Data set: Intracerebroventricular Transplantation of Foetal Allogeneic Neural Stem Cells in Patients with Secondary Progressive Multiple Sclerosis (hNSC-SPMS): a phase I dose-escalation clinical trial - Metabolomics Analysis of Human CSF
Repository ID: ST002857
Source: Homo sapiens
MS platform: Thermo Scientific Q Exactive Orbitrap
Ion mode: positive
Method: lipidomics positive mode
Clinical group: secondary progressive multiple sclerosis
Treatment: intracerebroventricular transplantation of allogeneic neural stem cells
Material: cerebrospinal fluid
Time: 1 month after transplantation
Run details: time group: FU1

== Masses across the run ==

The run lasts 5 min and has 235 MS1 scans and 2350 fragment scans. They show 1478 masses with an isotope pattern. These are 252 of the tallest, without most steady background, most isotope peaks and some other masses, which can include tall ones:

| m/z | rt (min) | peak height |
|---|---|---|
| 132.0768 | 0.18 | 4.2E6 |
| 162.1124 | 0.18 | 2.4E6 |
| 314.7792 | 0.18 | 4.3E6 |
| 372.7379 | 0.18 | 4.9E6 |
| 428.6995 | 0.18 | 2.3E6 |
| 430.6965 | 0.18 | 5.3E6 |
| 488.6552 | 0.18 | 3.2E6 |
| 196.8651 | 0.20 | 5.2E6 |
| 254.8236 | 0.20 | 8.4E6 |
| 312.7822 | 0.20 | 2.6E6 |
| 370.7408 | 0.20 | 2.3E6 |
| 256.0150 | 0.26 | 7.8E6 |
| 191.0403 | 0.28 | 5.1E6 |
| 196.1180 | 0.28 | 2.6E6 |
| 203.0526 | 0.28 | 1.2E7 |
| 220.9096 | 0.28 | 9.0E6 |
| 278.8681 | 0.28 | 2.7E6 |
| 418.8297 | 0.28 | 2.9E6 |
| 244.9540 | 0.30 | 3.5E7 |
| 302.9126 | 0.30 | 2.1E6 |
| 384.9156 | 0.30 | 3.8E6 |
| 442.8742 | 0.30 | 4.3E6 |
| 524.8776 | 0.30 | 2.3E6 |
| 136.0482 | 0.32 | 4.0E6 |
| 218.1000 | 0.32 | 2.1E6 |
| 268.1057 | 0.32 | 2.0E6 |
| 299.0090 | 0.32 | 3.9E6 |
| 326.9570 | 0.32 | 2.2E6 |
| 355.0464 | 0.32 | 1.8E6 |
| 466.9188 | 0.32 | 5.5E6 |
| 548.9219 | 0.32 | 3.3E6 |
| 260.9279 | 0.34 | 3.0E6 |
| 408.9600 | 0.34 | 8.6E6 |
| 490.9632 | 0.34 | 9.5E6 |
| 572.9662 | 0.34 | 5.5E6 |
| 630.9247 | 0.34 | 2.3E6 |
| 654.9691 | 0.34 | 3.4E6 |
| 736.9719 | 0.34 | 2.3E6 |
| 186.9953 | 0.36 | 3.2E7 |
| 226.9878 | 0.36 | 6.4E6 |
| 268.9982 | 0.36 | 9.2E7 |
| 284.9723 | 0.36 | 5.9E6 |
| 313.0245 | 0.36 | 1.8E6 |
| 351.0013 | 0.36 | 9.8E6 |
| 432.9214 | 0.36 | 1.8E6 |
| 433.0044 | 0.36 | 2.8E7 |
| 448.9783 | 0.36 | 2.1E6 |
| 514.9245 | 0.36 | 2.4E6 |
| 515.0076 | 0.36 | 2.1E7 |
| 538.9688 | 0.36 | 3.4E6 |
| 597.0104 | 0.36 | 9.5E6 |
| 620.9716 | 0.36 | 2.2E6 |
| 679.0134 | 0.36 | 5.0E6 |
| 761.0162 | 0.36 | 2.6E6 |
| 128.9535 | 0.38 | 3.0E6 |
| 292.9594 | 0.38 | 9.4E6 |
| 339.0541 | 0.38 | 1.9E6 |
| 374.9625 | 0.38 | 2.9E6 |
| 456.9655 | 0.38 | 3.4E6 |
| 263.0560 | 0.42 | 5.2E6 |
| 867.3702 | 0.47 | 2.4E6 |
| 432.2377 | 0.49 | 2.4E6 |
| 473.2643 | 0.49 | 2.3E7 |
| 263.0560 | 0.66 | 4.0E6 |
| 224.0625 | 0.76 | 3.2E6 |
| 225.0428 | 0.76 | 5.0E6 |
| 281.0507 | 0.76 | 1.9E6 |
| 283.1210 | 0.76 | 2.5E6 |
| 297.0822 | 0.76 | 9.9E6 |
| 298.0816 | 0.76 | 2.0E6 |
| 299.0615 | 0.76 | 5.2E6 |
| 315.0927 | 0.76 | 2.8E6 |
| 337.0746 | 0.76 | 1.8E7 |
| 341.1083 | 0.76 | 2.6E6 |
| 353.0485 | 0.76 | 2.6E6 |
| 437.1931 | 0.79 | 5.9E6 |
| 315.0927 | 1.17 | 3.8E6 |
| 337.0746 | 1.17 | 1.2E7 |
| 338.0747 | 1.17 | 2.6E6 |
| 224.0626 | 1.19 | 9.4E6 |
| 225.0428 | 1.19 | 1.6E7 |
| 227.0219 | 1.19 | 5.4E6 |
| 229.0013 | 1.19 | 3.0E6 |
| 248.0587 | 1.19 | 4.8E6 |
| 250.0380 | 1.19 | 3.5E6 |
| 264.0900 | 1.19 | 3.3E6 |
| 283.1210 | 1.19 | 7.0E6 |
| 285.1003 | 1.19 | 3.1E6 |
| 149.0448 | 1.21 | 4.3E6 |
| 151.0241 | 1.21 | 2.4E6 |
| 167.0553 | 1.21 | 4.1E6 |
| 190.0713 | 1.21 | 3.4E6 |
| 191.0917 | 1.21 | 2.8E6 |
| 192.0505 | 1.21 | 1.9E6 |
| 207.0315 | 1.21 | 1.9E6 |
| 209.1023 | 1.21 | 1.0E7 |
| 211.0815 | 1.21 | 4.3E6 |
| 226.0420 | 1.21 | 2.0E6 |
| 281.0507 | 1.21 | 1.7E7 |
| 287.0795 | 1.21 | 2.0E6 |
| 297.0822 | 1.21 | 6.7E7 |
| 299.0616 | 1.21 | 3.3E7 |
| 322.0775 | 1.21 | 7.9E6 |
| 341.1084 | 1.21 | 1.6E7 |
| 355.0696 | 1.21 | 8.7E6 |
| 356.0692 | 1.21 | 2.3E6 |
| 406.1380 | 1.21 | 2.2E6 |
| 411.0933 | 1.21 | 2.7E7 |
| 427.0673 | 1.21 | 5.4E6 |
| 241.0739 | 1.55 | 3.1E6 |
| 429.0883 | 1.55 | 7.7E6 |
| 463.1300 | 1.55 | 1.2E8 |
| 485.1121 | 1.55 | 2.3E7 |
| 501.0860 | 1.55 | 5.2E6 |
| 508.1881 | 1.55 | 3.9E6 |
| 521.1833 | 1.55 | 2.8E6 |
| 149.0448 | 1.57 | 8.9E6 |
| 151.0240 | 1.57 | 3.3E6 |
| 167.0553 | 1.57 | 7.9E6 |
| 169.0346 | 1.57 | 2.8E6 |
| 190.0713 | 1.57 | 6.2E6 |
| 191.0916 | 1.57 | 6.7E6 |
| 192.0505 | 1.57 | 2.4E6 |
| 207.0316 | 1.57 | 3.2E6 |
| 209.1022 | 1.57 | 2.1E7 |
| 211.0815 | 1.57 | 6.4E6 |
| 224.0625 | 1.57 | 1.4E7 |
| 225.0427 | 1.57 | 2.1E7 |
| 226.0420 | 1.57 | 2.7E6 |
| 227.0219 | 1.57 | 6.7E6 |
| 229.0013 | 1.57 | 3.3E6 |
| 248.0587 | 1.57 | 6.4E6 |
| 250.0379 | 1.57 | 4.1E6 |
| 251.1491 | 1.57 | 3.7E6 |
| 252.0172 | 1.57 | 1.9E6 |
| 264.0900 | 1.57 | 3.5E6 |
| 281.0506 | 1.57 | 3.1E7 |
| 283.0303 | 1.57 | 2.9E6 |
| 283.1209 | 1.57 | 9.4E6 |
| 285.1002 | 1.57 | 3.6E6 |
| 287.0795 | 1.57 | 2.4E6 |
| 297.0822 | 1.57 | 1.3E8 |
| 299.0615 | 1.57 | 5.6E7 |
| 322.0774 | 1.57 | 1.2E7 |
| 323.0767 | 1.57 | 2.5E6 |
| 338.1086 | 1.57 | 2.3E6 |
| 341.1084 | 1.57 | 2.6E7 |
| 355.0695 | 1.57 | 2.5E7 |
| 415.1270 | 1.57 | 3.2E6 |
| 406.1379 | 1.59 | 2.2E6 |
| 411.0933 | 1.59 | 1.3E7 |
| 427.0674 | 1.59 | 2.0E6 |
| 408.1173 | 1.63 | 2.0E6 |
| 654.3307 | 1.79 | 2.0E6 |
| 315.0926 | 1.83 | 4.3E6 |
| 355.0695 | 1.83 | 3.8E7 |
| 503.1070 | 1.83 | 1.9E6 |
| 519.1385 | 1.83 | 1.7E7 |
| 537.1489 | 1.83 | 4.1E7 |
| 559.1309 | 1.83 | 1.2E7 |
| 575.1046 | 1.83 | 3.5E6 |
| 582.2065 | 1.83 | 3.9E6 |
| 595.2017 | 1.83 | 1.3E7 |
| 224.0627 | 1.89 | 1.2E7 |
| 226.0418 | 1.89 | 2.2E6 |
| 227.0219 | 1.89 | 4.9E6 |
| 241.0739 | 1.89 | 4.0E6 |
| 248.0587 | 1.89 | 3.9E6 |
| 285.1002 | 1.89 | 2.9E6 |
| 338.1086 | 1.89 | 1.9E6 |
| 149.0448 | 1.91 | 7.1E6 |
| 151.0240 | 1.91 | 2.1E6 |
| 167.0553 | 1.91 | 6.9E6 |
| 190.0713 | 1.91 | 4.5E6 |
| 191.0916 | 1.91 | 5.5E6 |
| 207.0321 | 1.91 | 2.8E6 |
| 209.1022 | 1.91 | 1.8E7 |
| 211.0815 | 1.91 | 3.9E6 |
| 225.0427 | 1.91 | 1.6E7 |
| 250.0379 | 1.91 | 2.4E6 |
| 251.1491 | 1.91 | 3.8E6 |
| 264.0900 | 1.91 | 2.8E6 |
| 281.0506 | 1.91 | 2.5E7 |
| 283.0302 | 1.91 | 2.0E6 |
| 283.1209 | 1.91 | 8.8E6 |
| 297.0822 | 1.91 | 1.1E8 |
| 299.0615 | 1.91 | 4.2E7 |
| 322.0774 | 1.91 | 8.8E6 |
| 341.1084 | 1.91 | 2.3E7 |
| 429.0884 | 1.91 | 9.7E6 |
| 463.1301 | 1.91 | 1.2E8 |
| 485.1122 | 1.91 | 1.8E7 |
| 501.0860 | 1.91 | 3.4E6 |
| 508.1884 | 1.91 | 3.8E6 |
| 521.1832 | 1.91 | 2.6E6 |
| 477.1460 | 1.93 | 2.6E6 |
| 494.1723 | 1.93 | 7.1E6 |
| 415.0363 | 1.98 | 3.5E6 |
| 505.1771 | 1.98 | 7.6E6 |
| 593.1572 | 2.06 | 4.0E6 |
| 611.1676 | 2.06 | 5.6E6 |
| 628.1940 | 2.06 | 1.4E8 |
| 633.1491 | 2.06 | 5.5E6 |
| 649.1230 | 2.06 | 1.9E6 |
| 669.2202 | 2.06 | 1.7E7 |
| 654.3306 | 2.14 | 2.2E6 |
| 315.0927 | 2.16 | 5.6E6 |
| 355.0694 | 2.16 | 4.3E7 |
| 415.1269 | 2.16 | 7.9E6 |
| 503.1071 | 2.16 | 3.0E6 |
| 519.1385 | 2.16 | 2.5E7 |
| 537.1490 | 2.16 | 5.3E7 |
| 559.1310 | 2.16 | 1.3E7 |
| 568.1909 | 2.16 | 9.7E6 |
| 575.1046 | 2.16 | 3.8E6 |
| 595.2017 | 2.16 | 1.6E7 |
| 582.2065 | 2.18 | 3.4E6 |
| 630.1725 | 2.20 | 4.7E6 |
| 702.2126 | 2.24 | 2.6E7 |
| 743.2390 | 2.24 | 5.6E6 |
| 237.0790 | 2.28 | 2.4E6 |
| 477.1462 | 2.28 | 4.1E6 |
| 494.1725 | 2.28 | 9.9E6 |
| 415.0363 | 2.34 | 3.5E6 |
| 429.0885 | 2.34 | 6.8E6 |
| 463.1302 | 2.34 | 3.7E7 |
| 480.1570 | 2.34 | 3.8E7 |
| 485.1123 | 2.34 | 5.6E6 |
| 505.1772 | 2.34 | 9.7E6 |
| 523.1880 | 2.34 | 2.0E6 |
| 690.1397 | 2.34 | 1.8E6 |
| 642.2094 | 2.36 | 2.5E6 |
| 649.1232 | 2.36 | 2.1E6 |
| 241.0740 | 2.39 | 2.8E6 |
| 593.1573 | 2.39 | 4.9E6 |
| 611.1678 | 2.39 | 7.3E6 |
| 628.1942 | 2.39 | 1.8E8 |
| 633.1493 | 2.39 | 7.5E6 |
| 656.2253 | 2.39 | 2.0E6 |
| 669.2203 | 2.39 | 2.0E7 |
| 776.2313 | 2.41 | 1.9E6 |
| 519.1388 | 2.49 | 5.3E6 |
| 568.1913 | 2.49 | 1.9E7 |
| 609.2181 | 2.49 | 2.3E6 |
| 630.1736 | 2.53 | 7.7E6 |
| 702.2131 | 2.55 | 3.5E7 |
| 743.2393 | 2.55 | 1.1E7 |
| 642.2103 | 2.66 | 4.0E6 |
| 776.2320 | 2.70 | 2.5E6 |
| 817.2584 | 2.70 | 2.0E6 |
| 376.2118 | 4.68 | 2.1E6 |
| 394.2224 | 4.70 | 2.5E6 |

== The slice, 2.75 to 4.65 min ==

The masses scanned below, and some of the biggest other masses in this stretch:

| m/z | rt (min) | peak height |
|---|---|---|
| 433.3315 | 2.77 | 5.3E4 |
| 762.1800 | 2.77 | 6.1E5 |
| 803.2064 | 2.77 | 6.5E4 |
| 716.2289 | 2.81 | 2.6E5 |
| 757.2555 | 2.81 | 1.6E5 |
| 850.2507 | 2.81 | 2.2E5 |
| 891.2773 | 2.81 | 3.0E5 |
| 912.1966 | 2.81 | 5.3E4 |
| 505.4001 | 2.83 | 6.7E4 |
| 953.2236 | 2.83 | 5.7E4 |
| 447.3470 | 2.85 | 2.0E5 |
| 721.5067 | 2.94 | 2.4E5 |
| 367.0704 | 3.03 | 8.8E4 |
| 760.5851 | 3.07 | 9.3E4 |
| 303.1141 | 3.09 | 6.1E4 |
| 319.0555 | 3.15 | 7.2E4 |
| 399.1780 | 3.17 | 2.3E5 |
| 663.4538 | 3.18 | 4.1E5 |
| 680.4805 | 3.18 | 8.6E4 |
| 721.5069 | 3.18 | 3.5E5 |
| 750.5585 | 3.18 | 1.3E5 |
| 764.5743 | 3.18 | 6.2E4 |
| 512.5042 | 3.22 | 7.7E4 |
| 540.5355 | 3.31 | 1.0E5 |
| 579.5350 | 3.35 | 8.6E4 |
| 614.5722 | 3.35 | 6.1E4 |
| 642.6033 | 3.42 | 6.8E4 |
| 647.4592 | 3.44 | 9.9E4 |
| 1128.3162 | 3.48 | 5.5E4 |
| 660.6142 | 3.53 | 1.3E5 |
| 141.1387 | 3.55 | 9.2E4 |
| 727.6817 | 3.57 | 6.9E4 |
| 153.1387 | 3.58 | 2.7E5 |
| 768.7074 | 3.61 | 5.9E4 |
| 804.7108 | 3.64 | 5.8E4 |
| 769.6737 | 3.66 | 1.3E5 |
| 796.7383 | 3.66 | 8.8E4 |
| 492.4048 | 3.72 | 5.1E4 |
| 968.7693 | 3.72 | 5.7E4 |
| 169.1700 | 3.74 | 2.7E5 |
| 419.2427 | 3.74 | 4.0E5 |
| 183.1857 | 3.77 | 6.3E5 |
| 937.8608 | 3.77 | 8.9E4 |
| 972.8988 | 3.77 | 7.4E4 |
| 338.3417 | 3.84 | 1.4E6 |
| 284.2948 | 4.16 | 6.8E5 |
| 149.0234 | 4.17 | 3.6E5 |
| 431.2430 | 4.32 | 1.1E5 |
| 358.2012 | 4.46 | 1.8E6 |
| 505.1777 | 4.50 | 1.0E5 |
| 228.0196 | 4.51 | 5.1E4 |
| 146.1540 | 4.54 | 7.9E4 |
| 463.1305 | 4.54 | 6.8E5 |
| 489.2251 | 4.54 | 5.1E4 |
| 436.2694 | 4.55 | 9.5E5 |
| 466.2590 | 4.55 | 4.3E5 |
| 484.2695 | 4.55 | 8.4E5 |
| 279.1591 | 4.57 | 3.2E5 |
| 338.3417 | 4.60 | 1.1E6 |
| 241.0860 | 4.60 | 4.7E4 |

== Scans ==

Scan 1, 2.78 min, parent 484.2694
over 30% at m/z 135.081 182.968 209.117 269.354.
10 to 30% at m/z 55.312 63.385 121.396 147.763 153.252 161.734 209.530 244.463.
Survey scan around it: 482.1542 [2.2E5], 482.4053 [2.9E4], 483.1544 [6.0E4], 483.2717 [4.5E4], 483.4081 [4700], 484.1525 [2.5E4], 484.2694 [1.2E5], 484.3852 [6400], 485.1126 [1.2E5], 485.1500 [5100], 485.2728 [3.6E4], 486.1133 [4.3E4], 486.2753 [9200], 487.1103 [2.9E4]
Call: Composition C28H38NO6+; not identified further. A better scan would help confirm this. Much of the strong signal is not assigned to this ion.

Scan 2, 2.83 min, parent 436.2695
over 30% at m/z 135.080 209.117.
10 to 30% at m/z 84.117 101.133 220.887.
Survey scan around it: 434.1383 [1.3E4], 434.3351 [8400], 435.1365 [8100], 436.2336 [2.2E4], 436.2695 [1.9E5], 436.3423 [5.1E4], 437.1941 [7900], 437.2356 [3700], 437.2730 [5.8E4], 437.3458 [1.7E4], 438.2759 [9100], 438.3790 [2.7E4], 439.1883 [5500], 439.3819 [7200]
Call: Best ion formula, uncertain: C24H38NO6+.

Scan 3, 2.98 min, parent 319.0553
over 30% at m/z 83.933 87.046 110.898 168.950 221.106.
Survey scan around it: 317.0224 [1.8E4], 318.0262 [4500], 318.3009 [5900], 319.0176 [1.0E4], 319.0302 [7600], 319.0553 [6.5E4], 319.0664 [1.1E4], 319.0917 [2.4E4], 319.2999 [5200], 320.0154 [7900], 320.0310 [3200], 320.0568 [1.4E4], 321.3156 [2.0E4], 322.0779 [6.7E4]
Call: Reads as inorganic or metal-containing ion. Estimated probability 0.65.

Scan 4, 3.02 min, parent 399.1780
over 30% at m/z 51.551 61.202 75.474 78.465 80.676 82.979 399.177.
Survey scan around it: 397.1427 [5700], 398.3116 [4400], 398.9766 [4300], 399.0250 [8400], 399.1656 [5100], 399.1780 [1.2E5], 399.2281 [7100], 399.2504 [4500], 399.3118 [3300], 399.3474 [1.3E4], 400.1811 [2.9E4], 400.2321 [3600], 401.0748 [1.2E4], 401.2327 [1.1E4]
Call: Best ion formula, uncertain: C21H28NaO6+. This ion alone may not settle the call. Much of the strong signal is not assigned to this ion.

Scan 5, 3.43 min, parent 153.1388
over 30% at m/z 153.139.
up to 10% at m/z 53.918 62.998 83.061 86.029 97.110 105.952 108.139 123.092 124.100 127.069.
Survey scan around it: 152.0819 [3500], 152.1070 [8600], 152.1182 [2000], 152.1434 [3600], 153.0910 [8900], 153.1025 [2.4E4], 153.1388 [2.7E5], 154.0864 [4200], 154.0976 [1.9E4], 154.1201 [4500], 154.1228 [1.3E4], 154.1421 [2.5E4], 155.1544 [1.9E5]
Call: Composition C9H17N2+; not identified further. A better scan would help confirm this. Estimated probability 0.98.
Assigned peaks:
- m/z 83.061 C4H7N2+
- m/z 123.092 C7H11N2+
- m/z 153.139 precursor

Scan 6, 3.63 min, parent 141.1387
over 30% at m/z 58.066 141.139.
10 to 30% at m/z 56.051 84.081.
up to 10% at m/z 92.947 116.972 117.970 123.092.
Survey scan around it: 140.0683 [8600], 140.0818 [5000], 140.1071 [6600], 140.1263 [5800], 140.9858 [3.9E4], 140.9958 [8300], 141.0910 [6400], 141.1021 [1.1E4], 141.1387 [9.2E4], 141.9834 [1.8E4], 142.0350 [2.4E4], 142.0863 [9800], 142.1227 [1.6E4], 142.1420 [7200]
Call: C8H17N2+; most likely C8H16N2 as [M+H]+. No structure assigned. A better scan would help confirm this. Estimated probability 0.70.
Assigned peaks:
- m/z 56.051 C3H6N+
- m/z 58.066 C3H8N+
- m/z 84.081 C5H10N+
- m/z 141.139 precursor

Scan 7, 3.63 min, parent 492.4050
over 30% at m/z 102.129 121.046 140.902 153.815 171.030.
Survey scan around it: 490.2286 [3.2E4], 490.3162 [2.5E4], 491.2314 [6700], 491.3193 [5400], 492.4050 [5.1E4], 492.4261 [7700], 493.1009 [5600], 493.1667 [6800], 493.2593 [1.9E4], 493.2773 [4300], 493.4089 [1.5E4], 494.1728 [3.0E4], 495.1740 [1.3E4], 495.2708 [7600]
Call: Best ion formula, uncertain: C30H54NO4+. Much of the strong signal is not assigned to this ion.

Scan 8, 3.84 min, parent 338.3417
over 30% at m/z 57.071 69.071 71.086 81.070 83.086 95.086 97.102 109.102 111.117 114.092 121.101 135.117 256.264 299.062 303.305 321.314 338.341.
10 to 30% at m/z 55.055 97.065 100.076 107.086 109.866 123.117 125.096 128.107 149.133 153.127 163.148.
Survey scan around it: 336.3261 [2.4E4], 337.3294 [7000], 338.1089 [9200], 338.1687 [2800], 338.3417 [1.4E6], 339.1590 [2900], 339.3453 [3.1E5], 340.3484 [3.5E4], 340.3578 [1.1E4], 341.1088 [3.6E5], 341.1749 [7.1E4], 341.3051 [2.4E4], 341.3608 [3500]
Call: Lipid FA 22:1 amide (C22H43NO, [M+H]+); chains and positions are not fixed. Estimated probability 0.92.
Assigned peaks:
- m/z 55.055 C4H7+
- m/z 57.071 C4H9+
- m/z 69.071 C5H9+
- m/z 71.086 C5H11+
- m/z 81.070 C6H9+
- m/z 83.086 C6H11+
- m/z 95.086 C7H11+
- m/z 97.065 C6H9O+
- m/z 97.102 C7H13+
- m/z 100.076 C5H10NO+
- m/z 107.086 C8H11+
- m/z 109.102 C8H13+
- m/z 111.117 C8H15+
- m/z 114.092 C6H12NO+
- m/z 121.101 C9H13+
- m/z 123.117 C9H15+
- m/z 125.096 C8H13O+
- m/z 128.107 C7H14NO+
- m/z 135.117 C10H15+
- m/z 149.133 C11H17+
- m/z 153.127 C10H17O+
- m/z 163.148 C12H19+
- m/z 256.264 C16H34NO+
- m/z 303.305 C22H39+
- m/z 338.341 precursor

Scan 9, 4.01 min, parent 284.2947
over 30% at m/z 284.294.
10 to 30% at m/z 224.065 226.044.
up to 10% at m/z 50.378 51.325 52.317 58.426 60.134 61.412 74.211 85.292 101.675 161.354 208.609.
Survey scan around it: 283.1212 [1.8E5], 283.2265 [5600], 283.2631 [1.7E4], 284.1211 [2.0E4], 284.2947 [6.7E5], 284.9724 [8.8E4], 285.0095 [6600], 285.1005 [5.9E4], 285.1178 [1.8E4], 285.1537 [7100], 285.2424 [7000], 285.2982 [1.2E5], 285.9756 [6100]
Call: Best ion formula, uncertain: C18H38NO+.

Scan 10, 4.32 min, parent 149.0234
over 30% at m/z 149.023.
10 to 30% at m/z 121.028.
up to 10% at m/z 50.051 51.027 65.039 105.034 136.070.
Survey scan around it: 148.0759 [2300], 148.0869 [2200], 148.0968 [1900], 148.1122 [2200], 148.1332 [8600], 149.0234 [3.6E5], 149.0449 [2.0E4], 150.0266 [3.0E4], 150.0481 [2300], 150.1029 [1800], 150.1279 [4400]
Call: Composition C8H5O3+; not identified further. Possibly formed in the source. Estimated probability 0.99.
Assigned peaks:
- m/z 65.039 C5H5+
- m/z 105.034 C7H5O+
- m/z 121.028 C7H5O2+
- m/z 149.023 precursor

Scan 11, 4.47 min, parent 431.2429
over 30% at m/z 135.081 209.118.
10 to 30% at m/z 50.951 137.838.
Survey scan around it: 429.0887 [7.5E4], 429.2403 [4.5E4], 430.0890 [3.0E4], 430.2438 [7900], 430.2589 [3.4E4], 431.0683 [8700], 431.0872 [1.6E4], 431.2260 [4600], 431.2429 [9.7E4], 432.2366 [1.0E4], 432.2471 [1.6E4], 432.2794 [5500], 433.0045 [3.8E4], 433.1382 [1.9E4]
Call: Best ion formula, uncertain: C25H35O6+. Estimated probability 0.80.
Assigned peaks:
- m/z 135.081 C9H11O+
- m/z 209.118 C12H17O3+

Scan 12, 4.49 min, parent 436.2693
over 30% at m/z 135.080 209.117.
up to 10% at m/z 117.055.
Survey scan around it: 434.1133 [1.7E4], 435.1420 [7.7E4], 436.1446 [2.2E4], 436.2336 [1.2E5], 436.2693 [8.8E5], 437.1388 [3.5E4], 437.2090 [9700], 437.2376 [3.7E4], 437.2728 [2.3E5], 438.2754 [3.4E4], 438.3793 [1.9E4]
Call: Likely CC(C)OCC(O)COc1ccc(C(C)(C)c2ccc(OCC(O)CO)cc2)cc1 (C24H34O6, [M+NH4]+). Estimated probability 0.78. Likely class: Benzene and substituted derivatives.
Assigned peaks:
- m/z 117.055 C5H9O3+
- m/z 135.080 C9H11O+
- m/z 209.117 C12H17O3+
Possible structures for C24H34O6 [M+NH4]+ (probability):
- CC(C)OCC(O)COc1ccc(C(C)(C)c2ccc(OCC(O)CO)cc2)cc1: 78%
- other: 22%

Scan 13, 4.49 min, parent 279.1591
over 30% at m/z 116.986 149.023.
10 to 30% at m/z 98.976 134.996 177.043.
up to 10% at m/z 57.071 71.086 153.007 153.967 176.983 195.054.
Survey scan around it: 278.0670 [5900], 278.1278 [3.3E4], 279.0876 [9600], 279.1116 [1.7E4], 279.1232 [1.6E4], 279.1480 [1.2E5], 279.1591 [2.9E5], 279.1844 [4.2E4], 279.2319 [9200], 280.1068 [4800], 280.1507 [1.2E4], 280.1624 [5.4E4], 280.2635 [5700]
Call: [M+H]+ of C16H22O4; best candidate, uncertain: MEHP, CCCCC(CC)COC(=O)c1ccccc1C(=O)O. Estimated probability 0.55. Likely class: Benzene and substituted derivatives.
Assigned peaks:
- m/z 57.071 C4H9+
- m/z 71.086 C5H11+
- m/z 149.023 C8H5O3+
Possible structures for C16H22O4 [M+H]+ (probability):
- MEHP, CCCCC(CC)COC(=O)c1ccccc1C(=O)O: 55%
- Dibutyl phthalate, CCCCOC(=O)c1ccccc1C(=O)OCCCC: 8%
- Octyl hydrogen phthalate, CCCCCCCCOC(=O)c1ccccc1C(=O)O: 6%
- Diisobutyl phthalate, CC(C)COC(=O)c1ccccc1C(=O)OCC(C)C: 4%
- other: 27%

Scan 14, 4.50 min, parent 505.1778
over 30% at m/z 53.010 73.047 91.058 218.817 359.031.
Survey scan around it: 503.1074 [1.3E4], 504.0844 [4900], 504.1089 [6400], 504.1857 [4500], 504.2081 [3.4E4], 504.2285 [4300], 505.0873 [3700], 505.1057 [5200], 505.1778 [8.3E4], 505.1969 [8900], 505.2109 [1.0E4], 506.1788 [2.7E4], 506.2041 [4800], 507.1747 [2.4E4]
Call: Reads as siloxane background ion. A better scan would help confirm this. Estimated probability 0.93.

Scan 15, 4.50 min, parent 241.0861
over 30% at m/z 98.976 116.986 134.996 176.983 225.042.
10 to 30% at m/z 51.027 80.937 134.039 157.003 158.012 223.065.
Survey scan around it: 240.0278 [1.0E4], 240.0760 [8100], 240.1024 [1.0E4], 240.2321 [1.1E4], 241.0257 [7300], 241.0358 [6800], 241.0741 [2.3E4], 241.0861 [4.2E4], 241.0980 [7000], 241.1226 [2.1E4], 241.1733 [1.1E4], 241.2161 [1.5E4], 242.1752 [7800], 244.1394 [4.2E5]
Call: Likely calcium adduct ion: CaC9H17N2O3+. Estimated probability 0.76. The spectrum may be mixed.

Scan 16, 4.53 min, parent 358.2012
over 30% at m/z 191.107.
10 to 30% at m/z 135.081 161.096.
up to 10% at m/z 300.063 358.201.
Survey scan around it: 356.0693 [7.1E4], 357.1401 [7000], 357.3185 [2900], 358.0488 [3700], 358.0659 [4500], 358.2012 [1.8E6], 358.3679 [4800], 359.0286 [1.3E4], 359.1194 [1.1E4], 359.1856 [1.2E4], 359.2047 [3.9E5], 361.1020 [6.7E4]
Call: Likely Bisphenol A diglycidyl ether, CC(C)(c1ccc(OCC2CO2)cc1)c1ccc(OCC2CO2)cc1 (C21H24O4, [M+NH4]+). Estimated probability 0.89. Likely class: Benzene and substituted derivatives.
Assigned peaks:
- m/z 135.081 C9H11O+
- m/z 161.096 C11H13O+
- m/z 191.107 C12H15O2+
- m/z 358.201 precursor
Possible structures for C21H24O4 [M+NH4]+ (probability):
- Bisphenol A diglycidyl ether, CC(C)(c1ccc(OCC2CO2)cc1)c1ccc(OCC2CO2)cc1: 89%
- other: 11%

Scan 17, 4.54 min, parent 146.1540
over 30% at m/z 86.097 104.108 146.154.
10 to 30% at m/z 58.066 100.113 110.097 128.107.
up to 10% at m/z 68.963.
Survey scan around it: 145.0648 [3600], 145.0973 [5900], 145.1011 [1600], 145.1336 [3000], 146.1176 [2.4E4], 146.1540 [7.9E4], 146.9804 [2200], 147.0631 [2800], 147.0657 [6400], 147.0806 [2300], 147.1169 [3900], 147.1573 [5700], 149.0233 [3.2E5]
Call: C8H20NO+; most likely C8H19NO as [M+H]+. No structure assigned. Estimated probability 0.88. Likely class: Organonitrogen compounds.
Assigned peaks:
- m/z 58.066 C3H8N+
- m/z 86.097 C5H12N+
- m/z 100.113 C6H14N+
- m/z 104.108 C5H14NO+
- m/z 146.154 precursor
Possible structures for C8H19NO [M+H]+ (probability):
- N-ethyl-N-propylpropan-1-amine oxide, CCC[N+]([O-])(CC)CCC: 31%
- CCCC[N+](C)([O-])CCC (in silico): 6%
- other: 63%

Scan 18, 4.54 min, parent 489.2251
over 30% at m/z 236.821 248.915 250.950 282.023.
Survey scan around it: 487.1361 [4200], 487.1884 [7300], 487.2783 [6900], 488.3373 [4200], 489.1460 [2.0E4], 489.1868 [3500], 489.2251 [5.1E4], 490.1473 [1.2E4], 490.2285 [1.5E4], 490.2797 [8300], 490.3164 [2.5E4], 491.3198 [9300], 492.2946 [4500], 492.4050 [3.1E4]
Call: Composition C28H34NaO6+; not identified further. This ion alone may not settle the call. Much of the strong signal is not assigned to this ion.

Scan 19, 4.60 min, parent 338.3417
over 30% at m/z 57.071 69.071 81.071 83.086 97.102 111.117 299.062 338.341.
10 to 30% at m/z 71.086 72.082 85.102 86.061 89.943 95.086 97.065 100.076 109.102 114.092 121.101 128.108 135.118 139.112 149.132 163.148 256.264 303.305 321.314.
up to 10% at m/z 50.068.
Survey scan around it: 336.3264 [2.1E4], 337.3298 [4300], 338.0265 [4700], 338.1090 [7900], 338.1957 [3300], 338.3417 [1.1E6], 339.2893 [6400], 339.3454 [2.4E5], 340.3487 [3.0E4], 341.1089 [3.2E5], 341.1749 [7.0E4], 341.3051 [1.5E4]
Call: Composition C22H44NO+; not identified further. Estimated probability 1.00.
Assigned peaks:
- m/z 57.071 C4H9+
- m/z 69.071 C5H9+
- m/z 71.086 C5H11+
- m/z 72.082 C4H10N+
- m/z 81.071 C6H9+
- m/z 83.086 C6H11+
- m/z 85.102 C6H13+
- m/z 86.061 C4H8NO+
- m/z 95.086 C7H11+
- m/z 97.065 C6H9O+
- m/z 97.102 C7H13+
- m/z 100.076 C5H10NO+
- m/z 109.102 C8H13+
- m/z 111.117 C8H15+
- m/z 114.092 C6H12NO+
- m/z 121.101 C9H13+
- m/z 128.108 C7H14NO+
- m/z 135.118 C10H15+
- m/z 139.112 C9H15O+
- m/z 163.148 C12H19+
- m/z 256.264 C16H34NO+
- m/z 303.305 C22H39+
- m/z 338.341 precursor

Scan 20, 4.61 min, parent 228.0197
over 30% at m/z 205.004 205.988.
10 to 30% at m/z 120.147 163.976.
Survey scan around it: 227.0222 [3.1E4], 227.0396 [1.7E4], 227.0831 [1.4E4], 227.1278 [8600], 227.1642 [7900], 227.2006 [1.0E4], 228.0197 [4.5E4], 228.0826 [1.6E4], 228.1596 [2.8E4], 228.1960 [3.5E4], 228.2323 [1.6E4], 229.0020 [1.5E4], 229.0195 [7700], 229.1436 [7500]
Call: Reads as inorganic or metal-containing ion. Estimated probability 0.80. The spectrum may be mixed.

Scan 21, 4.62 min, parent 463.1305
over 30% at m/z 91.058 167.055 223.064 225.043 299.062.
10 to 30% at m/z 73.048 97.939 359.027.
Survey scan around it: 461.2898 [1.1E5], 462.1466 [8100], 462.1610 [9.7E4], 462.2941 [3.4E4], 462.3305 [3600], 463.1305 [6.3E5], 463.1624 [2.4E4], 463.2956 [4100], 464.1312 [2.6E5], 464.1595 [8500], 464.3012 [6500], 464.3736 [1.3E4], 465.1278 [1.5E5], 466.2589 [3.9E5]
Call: Reads as siloxane background ion. Estimated probability 0.90.

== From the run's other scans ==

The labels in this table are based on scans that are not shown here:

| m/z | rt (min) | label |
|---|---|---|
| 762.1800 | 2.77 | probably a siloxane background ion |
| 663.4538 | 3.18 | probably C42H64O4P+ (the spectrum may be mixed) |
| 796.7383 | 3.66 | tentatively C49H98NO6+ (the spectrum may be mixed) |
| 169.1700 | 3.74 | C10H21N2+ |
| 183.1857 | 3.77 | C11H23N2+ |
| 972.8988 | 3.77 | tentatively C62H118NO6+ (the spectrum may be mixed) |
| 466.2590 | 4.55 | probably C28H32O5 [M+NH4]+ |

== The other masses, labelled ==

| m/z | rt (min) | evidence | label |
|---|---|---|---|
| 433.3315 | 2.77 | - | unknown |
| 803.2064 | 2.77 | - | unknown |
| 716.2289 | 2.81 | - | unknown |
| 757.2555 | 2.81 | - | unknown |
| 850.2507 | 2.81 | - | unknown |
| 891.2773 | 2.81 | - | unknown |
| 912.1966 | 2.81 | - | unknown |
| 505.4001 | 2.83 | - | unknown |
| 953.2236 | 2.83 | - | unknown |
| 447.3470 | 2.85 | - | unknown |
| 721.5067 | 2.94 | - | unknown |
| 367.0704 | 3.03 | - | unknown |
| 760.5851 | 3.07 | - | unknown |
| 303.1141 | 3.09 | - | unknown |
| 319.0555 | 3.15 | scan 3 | probably an inorganic or metal-containing ion |
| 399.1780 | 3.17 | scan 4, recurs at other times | tentatively C21H28NaO6+ (the spectrum may be mixed) (perhaps background, or a peak's tail) |
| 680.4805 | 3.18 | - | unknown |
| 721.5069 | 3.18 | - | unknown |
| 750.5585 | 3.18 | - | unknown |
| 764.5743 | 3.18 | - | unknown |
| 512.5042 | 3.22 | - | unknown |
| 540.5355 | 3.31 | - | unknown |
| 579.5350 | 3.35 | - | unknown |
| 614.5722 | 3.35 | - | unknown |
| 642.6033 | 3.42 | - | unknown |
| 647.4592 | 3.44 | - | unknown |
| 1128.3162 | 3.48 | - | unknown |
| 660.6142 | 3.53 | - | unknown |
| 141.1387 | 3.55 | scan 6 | probably C8H16N2 [M+H]+ |
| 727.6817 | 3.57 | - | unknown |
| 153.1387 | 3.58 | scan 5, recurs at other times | probably C9H17N2+ (perhaps background, or a peak's tail) |
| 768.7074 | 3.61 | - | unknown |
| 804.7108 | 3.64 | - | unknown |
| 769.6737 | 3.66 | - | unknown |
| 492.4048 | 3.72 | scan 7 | tentatively C30H54NO4+ (the spectrum may be mixed) |
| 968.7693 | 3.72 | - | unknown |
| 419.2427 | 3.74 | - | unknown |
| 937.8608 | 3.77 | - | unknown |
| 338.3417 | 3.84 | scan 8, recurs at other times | FA 22:1 amide, C22H43NO [M+H]+, usually a lab contaminant (perhaps background, or a peak's tail) |
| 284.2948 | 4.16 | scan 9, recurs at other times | tentatively C18H38NO+ (perhaps background, or a peak's tail) |
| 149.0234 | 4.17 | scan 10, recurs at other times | C8H5O3+ (perhaps background, or a peak's tail) |
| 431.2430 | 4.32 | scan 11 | tentatively C25H35O6+ |
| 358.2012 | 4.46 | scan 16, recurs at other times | likely Bisphenol A diglycidyl ether, C21H24O4 [M+NH4]+, usually a lab contaminant (perhaps background, or a peak's tail) |
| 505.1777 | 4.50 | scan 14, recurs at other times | probably a siloxane background ion (perhaps background, or a peak's tail) |
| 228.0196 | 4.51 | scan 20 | probably an inorganic or metal-containing ion |
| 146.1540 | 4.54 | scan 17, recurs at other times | probably C8H19NO [M+H]+ (perhaps background, or a peak's tail) |
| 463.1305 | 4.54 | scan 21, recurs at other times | probably a siloxane background ion (perhaps background, or a peak's tail) |
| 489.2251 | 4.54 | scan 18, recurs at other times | probably C28H34NaO6+ (the spectrum may be mixed) (perhaps background, or a peak's tail) |
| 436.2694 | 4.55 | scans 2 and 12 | likely CC(C)OCC(O)COc1ccc(C(C)(C)c2ccc(OCC(O)CO)cc2)cc1, C24H34O6 [M+NH4]+, usually a lab contaminant |
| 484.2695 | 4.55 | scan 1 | probably C28H38NO6+ (the spectrum may be mixed) |
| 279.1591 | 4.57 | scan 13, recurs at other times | tentatively MEHP, C16H22O4 [M+H]+, usually a lab contaminant (perhaps background, or a peak's tail) |
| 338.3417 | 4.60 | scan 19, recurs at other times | C22H44NO+ (perhaps background, or a peak's tail) |
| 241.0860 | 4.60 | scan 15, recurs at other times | probably a calcium adduct ion (perhaps background, or a peak's tail) |